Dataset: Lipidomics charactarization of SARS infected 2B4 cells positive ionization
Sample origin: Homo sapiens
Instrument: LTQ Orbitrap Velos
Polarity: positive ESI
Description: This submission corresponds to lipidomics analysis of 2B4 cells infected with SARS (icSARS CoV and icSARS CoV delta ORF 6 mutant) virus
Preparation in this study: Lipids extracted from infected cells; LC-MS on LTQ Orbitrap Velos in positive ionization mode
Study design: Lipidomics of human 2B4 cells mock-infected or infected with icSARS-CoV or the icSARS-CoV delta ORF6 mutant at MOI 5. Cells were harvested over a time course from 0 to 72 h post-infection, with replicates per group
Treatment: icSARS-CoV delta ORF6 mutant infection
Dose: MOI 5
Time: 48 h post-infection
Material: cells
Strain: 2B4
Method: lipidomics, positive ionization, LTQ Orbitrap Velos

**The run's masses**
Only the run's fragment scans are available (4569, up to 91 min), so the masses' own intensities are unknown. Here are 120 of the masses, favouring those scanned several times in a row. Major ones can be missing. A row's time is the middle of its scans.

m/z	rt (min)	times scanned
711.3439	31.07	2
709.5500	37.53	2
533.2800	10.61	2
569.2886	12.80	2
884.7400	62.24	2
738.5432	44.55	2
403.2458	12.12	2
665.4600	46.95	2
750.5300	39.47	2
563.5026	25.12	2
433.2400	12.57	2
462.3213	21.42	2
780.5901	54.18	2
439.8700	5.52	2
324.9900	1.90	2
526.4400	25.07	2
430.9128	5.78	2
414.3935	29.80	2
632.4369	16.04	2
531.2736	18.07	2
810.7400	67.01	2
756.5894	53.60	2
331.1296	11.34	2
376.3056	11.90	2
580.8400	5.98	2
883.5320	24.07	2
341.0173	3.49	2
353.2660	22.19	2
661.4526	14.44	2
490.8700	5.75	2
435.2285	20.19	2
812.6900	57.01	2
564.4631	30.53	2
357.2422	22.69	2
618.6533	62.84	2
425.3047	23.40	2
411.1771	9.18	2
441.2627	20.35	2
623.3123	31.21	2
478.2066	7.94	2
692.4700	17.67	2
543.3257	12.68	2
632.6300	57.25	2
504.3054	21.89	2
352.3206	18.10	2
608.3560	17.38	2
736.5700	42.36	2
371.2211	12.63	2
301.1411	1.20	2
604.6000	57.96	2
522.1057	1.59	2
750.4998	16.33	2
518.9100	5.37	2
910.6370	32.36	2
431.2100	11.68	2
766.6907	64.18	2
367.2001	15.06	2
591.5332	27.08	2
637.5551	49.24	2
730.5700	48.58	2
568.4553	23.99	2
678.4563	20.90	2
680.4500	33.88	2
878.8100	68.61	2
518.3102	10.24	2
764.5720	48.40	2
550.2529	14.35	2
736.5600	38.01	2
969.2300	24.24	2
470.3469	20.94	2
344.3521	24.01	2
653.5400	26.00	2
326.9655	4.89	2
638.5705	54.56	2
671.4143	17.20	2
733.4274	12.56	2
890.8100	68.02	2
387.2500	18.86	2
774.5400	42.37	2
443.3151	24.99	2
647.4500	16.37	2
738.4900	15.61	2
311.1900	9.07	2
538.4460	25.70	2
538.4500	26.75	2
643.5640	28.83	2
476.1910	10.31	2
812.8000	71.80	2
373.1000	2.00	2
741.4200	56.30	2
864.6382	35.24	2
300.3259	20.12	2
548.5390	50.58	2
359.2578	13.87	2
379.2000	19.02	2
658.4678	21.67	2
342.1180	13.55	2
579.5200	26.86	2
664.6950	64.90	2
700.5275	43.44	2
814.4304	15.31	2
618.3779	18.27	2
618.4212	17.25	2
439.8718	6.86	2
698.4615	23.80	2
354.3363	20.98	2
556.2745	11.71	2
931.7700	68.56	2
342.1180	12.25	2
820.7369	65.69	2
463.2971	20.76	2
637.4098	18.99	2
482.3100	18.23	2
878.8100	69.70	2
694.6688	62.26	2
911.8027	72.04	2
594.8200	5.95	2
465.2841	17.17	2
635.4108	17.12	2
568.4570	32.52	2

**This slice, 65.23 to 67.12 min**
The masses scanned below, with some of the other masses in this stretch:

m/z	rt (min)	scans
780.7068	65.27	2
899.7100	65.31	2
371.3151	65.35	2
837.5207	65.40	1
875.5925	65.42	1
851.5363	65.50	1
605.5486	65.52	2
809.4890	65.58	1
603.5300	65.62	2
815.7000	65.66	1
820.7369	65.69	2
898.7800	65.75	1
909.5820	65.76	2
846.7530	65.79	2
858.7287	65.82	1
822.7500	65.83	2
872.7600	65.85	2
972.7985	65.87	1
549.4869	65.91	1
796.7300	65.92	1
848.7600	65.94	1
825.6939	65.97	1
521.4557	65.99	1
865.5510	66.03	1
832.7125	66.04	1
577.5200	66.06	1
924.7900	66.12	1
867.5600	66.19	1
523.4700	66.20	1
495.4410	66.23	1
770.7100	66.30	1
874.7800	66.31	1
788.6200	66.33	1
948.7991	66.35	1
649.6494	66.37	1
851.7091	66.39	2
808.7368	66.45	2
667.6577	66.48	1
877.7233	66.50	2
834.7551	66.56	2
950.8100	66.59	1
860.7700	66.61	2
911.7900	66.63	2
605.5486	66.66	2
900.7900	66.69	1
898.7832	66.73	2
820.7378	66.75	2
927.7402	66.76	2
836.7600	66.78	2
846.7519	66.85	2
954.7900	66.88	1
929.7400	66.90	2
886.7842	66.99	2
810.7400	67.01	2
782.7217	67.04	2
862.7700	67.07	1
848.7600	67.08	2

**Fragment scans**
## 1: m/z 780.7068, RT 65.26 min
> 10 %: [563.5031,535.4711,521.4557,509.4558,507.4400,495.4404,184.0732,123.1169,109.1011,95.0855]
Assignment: Level 3: TG 45:1 | C48H90O6 | [M+NH4]+.
Annotated peaks:
  m/z 563.5031 C36H67O4+
  m/z 535.4711 C34H63O4+
  m/z 521.4557 C33H61O4+
  m/z 509.4558 C32H61O4+
  m/z 507.4400 C32H59O4+
  m/z 495.4404 C31H59O4+
  m/z 123.1169 C9H15+
  m/z 109.1011 C8H13+
  m/z 95.0855 C7H11+

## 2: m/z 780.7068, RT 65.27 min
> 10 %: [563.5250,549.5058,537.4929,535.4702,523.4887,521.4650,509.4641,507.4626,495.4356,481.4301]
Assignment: Ion formula C48H94NO6+; adduct and structure open.

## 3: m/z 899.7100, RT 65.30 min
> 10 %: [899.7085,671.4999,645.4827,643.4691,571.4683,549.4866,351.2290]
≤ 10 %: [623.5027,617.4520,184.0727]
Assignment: Ion formula probably C57H96NaO6+.
Annotated peaks:
  m/z 899.7085 precursor
  m/z 671.4999 C43H68NaO4+
  m/z 645.4827 C41H66NaO4+
  m/z 643.4691 C41H64NaO4+
  m/z 617.4520 C39H62NaO4+
  m/z 571.4683 C35H64NaO4+
  m/z 351.2290 C22H32NaO2+

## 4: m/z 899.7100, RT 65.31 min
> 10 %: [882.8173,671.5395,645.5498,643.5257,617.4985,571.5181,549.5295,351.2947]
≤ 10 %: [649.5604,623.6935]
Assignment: Ion formula C57H96NaO6+; adduct and structure open. This scan alone may not settle the call.

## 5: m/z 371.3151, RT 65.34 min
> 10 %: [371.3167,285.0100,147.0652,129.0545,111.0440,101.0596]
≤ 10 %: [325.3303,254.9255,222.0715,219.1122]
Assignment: Likely Di(2-ethylhexyl) adipate, CCCCC(CC)COC(=O)CCCCC(=O)OCC(CC)CCCC (C22H42O4, [M+H]+). Likely class: Fatty Acyls.
Candidates for C22H42O4 [M+H]+, with the chance of each:
  Di(2-ethylhexyl) adipate, CCCCC(CC)COC(=O)CCCCC(=O)OCC(CC)CCCC 75%
  Dioctyl adipate, CCCCCCCCOC(=O)CCCCC(=O)OCCCCCCCC 7%
  none of these 18%
Annotated peaks:
  m/z 371.3167 precursor
  m/z 147.0652 C6H11O4+
  m/z 129.0545 C6H9O3+
  m/z 111.0440 C6H7O2+
  m/z 101.0596 C5H9O2+

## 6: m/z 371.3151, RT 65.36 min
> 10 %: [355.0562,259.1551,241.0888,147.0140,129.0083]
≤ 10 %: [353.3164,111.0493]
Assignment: Ion formula C22H43O4+; adduct and structure open. This scan alone may not settle the call. Much of the strong signal is not assigned to this ion.

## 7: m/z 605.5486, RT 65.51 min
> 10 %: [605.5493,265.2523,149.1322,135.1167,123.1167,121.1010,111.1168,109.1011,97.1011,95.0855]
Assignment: Ion C39H73O4+, likely [M+H-H2O]+ of C39H74O5; structure open. Likely class: Glycerolipids.
Annotated peaks:
  m/z 605.5493 precursor
  m/z 265.2523 C18H33O+
  m/z 149.1322 C11H17+
  m/z 135.1167 C10H15+
  m/z 123.1167 C9H15+
  m/z 121.1010 C9H13+
  m/z 111.1168 C8H15+
  m/z 109.1011 C8H13+
  m/z 97.1011 C7H13+
  m/z 95.0855 C7H11+

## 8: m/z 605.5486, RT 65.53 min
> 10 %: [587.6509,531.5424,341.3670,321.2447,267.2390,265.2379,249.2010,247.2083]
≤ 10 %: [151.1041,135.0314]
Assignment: Ion formula probably C39H73O4+. This scan alone may not settle the call. Much of the strong signal is not assigned to this ion.

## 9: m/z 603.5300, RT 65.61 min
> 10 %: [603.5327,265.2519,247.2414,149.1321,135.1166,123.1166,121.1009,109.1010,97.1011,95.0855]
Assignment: Ion C39H71O4+, likely [M+H-H2O]+ of C39H72O5; structure open.
Annotated peaks:
  m/z 603.5327 precursor
  m/z 265.2519 C18H33O+
  m/z 247.2414 C18H31+
  m/z 149.1321 C11H17+
  m/z 135.1166 C10H15+
  m/z 123.1166 C9H15+
  m/z 121.1009 C9H13+
  m/z 109.1010 C8H13+
  m/z 97.1011 C7H13+
  m/z 95.0855 C7H11+

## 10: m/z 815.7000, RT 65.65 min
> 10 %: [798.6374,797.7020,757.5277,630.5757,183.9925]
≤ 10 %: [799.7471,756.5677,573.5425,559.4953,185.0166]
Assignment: Tentatively the lipid SM 42:1;O2 (C47H95N2O6P, [M+H]+). This scan alone may not settle the call.
Annotated peaks:
  m/z 183.9925 C7H5O4P+•

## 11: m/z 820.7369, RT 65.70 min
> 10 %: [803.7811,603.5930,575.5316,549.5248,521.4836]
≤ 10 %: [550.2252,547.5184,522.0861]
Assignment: Ion formula probably C51H98NO6+. This scan alone may not settle the call.

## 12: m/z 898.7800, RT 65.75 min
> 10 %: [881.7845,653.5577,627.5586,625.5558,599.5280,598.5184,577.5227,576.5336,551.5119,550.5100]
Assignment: Ion formula probably C57H104NO6+. This scan alone may not settle the call.
Annotated peaks:
  m/z 881.7845 C57H103NO5+•
  m/z 625.5558 C42H73O3+
  m/z 599.5280 C39H69NO3+•
  m/z 598.5184 C39H68NO3+
  m/z 577.5227 C40H67NO+•
  m/z 576.5336 C37H70NO3+
  m/z 550.5100 C39H66O+•

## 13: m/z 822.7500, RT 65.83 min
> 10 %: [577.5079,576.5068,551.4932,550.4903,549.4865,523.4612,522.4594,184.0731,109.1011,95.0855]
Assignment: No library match. No formula scored well. Small ions: 109.1011 C8H13+, 95.0855 C7H11+.

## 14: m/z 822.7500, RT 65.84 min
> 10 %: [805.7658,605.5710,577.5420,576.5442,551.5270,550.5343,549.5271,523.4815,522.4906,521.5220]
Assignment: Ion formula probably C51H100NO6+. This scan alone may not settle the call.

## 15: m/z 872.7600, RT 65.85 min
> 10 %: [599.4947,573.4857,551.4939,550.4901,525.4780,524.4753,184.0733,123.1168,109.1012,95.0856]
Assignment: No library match. No formula scored well. Small ions: 123.1168 C9H15+, 109.1012 C8H13+, 95.0856 C7H11+.

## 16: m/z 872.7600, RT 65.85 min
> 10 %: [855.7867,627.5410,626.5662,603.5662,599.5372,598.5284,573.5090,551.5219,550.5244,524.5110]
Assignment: Ion formula probably C55H100NO6+. What was isolated is the M+2 isotope of that ion.

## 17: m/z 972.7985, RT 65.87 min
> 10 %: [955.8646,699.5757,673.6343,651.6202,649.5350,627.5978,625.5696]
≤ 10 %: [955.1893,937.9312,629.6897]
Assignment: Ion formula probably C63H106NO6+.
Annotated peaks:
  m/z 673.6343 C41H85O6+
  m/z 627.5978 C42H77NO2+•
  m/z 625.5696 C46H73+

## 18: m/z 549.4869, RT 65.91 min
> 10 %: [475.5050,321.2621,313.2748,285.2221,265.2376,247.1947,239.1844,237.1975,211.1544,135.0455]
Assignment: Ion formula C35H65O4+; adduct and structure open. This scan alone may not settle the call. Much of the strong signal is not assigned to this ion.

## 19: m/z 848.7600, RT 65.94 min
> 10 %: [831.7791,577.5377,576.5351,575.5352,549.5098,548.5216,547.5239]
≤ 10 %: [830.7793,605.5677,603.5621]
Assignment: Ion formula probably C53H100NO6+. What was isolated is the M+2 isotope of that ion.

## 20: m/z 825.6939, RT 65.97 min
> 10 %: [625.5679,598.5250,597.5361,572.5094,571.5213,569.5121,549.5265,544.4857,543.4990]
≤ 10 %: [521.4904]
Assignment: Ion formula C51H94NaO6+; adduct and structure open. This scan alone may not settle the call.

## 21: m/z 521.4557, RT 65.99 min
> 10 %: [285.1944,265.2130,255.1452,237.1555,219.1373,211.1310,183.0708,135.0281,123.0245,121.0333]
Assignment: Ion formula C33H61O4+; adduct and structure open. This scan alone may not settle the call. Much of the strong signal is not assigned to this ion.

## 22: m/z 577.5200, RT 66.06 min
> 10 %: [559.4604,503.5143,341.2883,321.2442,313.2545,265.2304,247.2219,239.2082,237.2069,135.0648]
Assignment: Ion formula probably C37H69O4+. This scan alone may not settle the call. Much of the strong signal is not assigned to this ion.

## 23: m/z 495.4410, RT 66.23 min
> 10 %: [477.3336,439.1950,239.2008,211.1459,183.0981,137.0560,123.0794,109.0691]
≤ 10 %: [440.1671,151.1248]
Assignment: Ion formula probably C31H59O4+. This scan alone may not settle the call. Much of the strong signal is not assigned to this ion.

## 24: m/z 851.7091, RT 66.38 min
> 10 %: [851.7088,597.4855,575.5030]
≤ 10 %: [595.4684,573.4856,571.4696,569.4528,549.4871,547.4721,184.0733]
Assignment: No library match. No formula scored well.

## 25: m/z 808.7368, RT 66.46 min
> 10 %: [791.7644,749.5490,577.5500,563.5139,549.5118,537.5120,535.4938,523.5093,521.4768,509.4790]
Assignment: Ion formula probably C50H98NO6+.
Annotated peaks:
  m/z 523.5093 C34H67O3+

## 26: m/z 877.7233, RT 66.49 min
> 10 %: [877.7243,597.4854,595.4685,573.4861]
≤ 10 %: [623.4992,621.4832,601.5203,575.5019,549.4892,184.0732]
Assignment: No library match. No formula scored well.

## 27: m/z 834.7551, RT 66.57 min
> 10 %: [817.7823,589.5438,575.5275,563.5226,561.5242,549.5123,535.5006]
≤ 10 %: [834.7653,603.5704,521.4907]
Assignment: Ion formula probably C52H100NO6+. This scan alone may not settle the call.
Annotated peaks:
  m/z 603.5704 C40H75O3+
  m/z 589.5438 C38H71NO3+•
  m/z 575.5275 C37H69NO3+•
  m/z 561.5242 C37H69O3+
  m/z 521.4907 C34H65O3+

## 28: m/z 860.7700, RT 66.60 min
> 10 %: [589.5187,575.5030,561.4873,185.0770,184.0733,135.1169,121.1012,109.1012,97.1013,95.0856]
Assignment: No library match. No formula scored well. Small ions: 135.1169 C10H15+, 121.1012 C9H13+, 109.1012 C8H13+, 97.1013 C7H13+, 95.0856 C7H11+.

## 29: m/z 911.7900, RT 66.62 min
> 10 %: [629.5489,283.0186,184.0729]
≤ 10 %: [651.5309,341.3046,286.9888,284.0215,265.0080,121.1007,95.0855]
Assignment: Ion formula probably C58H104NO6+. What was isolated is the M+1 isotope of that ion.

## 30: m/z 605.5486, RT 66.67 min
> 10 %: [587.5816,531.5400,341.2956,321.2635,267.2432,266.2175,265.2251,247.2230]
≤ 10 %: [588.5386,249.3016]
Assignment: Ion formula C39H73O4+; adduct and structure open. This scan alone may not settle the call. Much of the strong signal is not assigned to this ion.

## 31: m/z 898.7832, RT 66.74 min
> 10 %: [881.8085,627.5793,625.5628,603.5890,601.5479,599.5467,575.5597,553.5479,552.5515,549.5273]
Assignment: Ion formula probably C57H104NO6+.

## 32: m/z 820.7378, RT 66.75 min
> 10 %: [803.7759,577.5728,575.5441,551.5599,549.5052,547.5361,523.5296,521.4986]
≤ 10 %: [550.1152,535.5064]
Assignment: Ion formula probably C51H98NO6+. This scan alone may not settle the call.

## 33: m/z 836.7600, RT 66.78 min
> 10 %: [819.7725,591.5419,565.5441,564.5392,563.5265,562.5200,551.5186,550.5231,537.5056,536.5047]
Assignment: Ion formula probably C52H100NO6+. What was isolated is the M+2 isotope of that ion.

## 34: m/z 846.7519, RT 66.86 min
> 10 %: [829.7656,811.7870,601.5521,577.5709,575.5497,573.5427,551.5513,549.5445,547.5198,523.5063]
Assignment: Ion formula C53H100NO6+; adduct and structure open. This scan alone may not settle the call.

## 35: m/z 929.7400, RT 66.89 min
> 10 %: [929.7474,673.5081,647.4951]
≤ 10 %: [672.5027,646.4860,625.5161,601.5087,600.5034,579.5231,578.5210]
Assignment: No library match. No formula scored well.

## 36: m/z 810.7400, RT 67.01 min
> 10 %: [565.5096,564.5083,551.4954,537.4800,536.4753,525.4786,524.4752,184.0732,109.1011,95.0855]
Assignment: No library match. No formula scored well. Small ions: 109.1011 C8H13+, 95.0855 C7H11+.

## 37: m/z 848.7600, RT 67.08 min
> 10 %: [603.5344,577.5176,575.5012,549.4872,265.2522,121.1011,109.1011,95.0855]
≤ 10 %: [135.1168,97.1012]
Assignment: Ion formula probably C53H100NO6+.

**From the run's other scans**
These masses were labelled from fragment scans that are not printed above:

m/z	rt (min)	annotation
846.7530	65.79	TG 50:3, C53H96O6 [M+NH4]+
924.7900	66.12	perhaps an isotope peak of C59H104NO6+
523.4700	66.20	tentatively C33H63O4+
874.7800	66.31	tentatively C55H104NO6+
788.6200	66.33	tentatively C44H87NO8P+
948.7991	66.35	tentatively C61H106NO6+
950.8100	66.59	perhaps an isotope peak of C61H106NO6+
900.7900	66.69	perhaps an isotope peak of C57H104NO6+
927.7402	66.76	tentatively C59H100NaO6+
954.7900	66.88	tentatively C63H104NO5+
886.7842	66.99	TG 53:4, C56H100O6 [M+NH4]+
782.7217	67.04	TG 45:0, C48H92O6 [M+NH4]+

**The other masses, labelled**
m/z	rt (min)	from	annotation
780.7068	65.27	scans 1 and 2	TG 45:1, C48H90O6 [M+NH4]+
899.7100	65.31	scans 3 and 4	tentatively C57H96NaO6+
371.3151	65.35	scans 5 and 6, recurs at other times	likely Di(2-ethylhexyl) adipate, C22H42O4 [M+H]+, usually a lab contaminant (perhaps background, or a peak's tail)
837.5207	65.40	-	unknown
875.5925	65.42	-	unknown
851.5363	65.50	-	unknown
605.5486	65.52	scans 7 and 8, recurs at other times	probably C39H74O5 [M+H-H2O]+ (perhaps background, or a peak's tail)
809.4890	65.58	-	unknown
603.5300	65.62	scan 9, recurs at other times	probably C39H72O5 [M+H-H2O]+ (perhaps background, or a peak's tail)
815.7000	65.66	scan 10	tentatively SM 42:1;O2, C47H95N2O6P [M+H]+
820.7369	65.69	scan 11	tentatively C51H98NO6+
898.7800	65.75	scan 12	tentatively C57H104NO6+
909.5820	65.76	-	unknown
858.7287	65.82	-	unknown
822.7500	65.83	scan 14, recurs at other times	tentatively C51H100NO6+ (perhaps background, or a peak's tail)
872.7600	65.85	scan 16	perhaps an isotope peak of C55H100NO6+
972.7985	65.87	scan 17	tentatively C63H106NO6+
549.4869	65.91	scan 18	probably C35H65O4+ (the spectrum may be mixed)
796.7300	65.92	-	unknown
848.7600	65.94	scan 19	perhaps an isotope peak of C53H100NO6+
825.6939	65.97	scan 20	probably C51H94NaO6+
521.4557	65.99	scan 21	probably C33H61O4+ (the spectrum may be mixed)
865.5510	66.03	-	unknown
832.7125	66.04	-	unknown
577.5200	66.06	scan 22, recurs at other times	tentatively C37H69O4+ (the spectrum may be mixed) (perhaps background, or a peak's tail)
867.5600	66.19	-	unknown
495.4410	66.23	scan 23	tentatively C31H59O4+ (the spectrum may be mixed)
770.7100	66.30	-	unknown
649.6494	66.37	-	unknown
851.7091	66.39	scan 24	unknown
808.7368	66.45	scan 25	tentatively C50H98NO6+
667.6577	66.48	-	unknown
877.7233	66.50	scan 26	unknown
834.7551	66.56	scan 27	tentatively C52H100NO6+
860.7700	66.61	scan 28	unknown
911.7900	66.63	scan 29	perhaps an isotope peak of C58H104NO6+
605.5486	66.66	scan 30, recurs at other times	probably C39H73O4+ (the spectrum may be mixed) (perhaps background, or a peak's tail)
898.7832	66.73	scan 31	tentatively C57H104NO6+
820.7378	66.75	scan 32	tentatively C51H98NO6+
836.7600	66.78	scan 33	perhaps an isotope peak of C52H100NO6+
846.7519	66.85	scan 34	probably C53H100NO6+
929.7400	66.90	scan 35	unknown
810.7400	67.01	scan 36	unknown
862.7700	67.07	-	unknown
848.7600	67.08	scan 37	perhaps an isotope peak of C53H100NO6+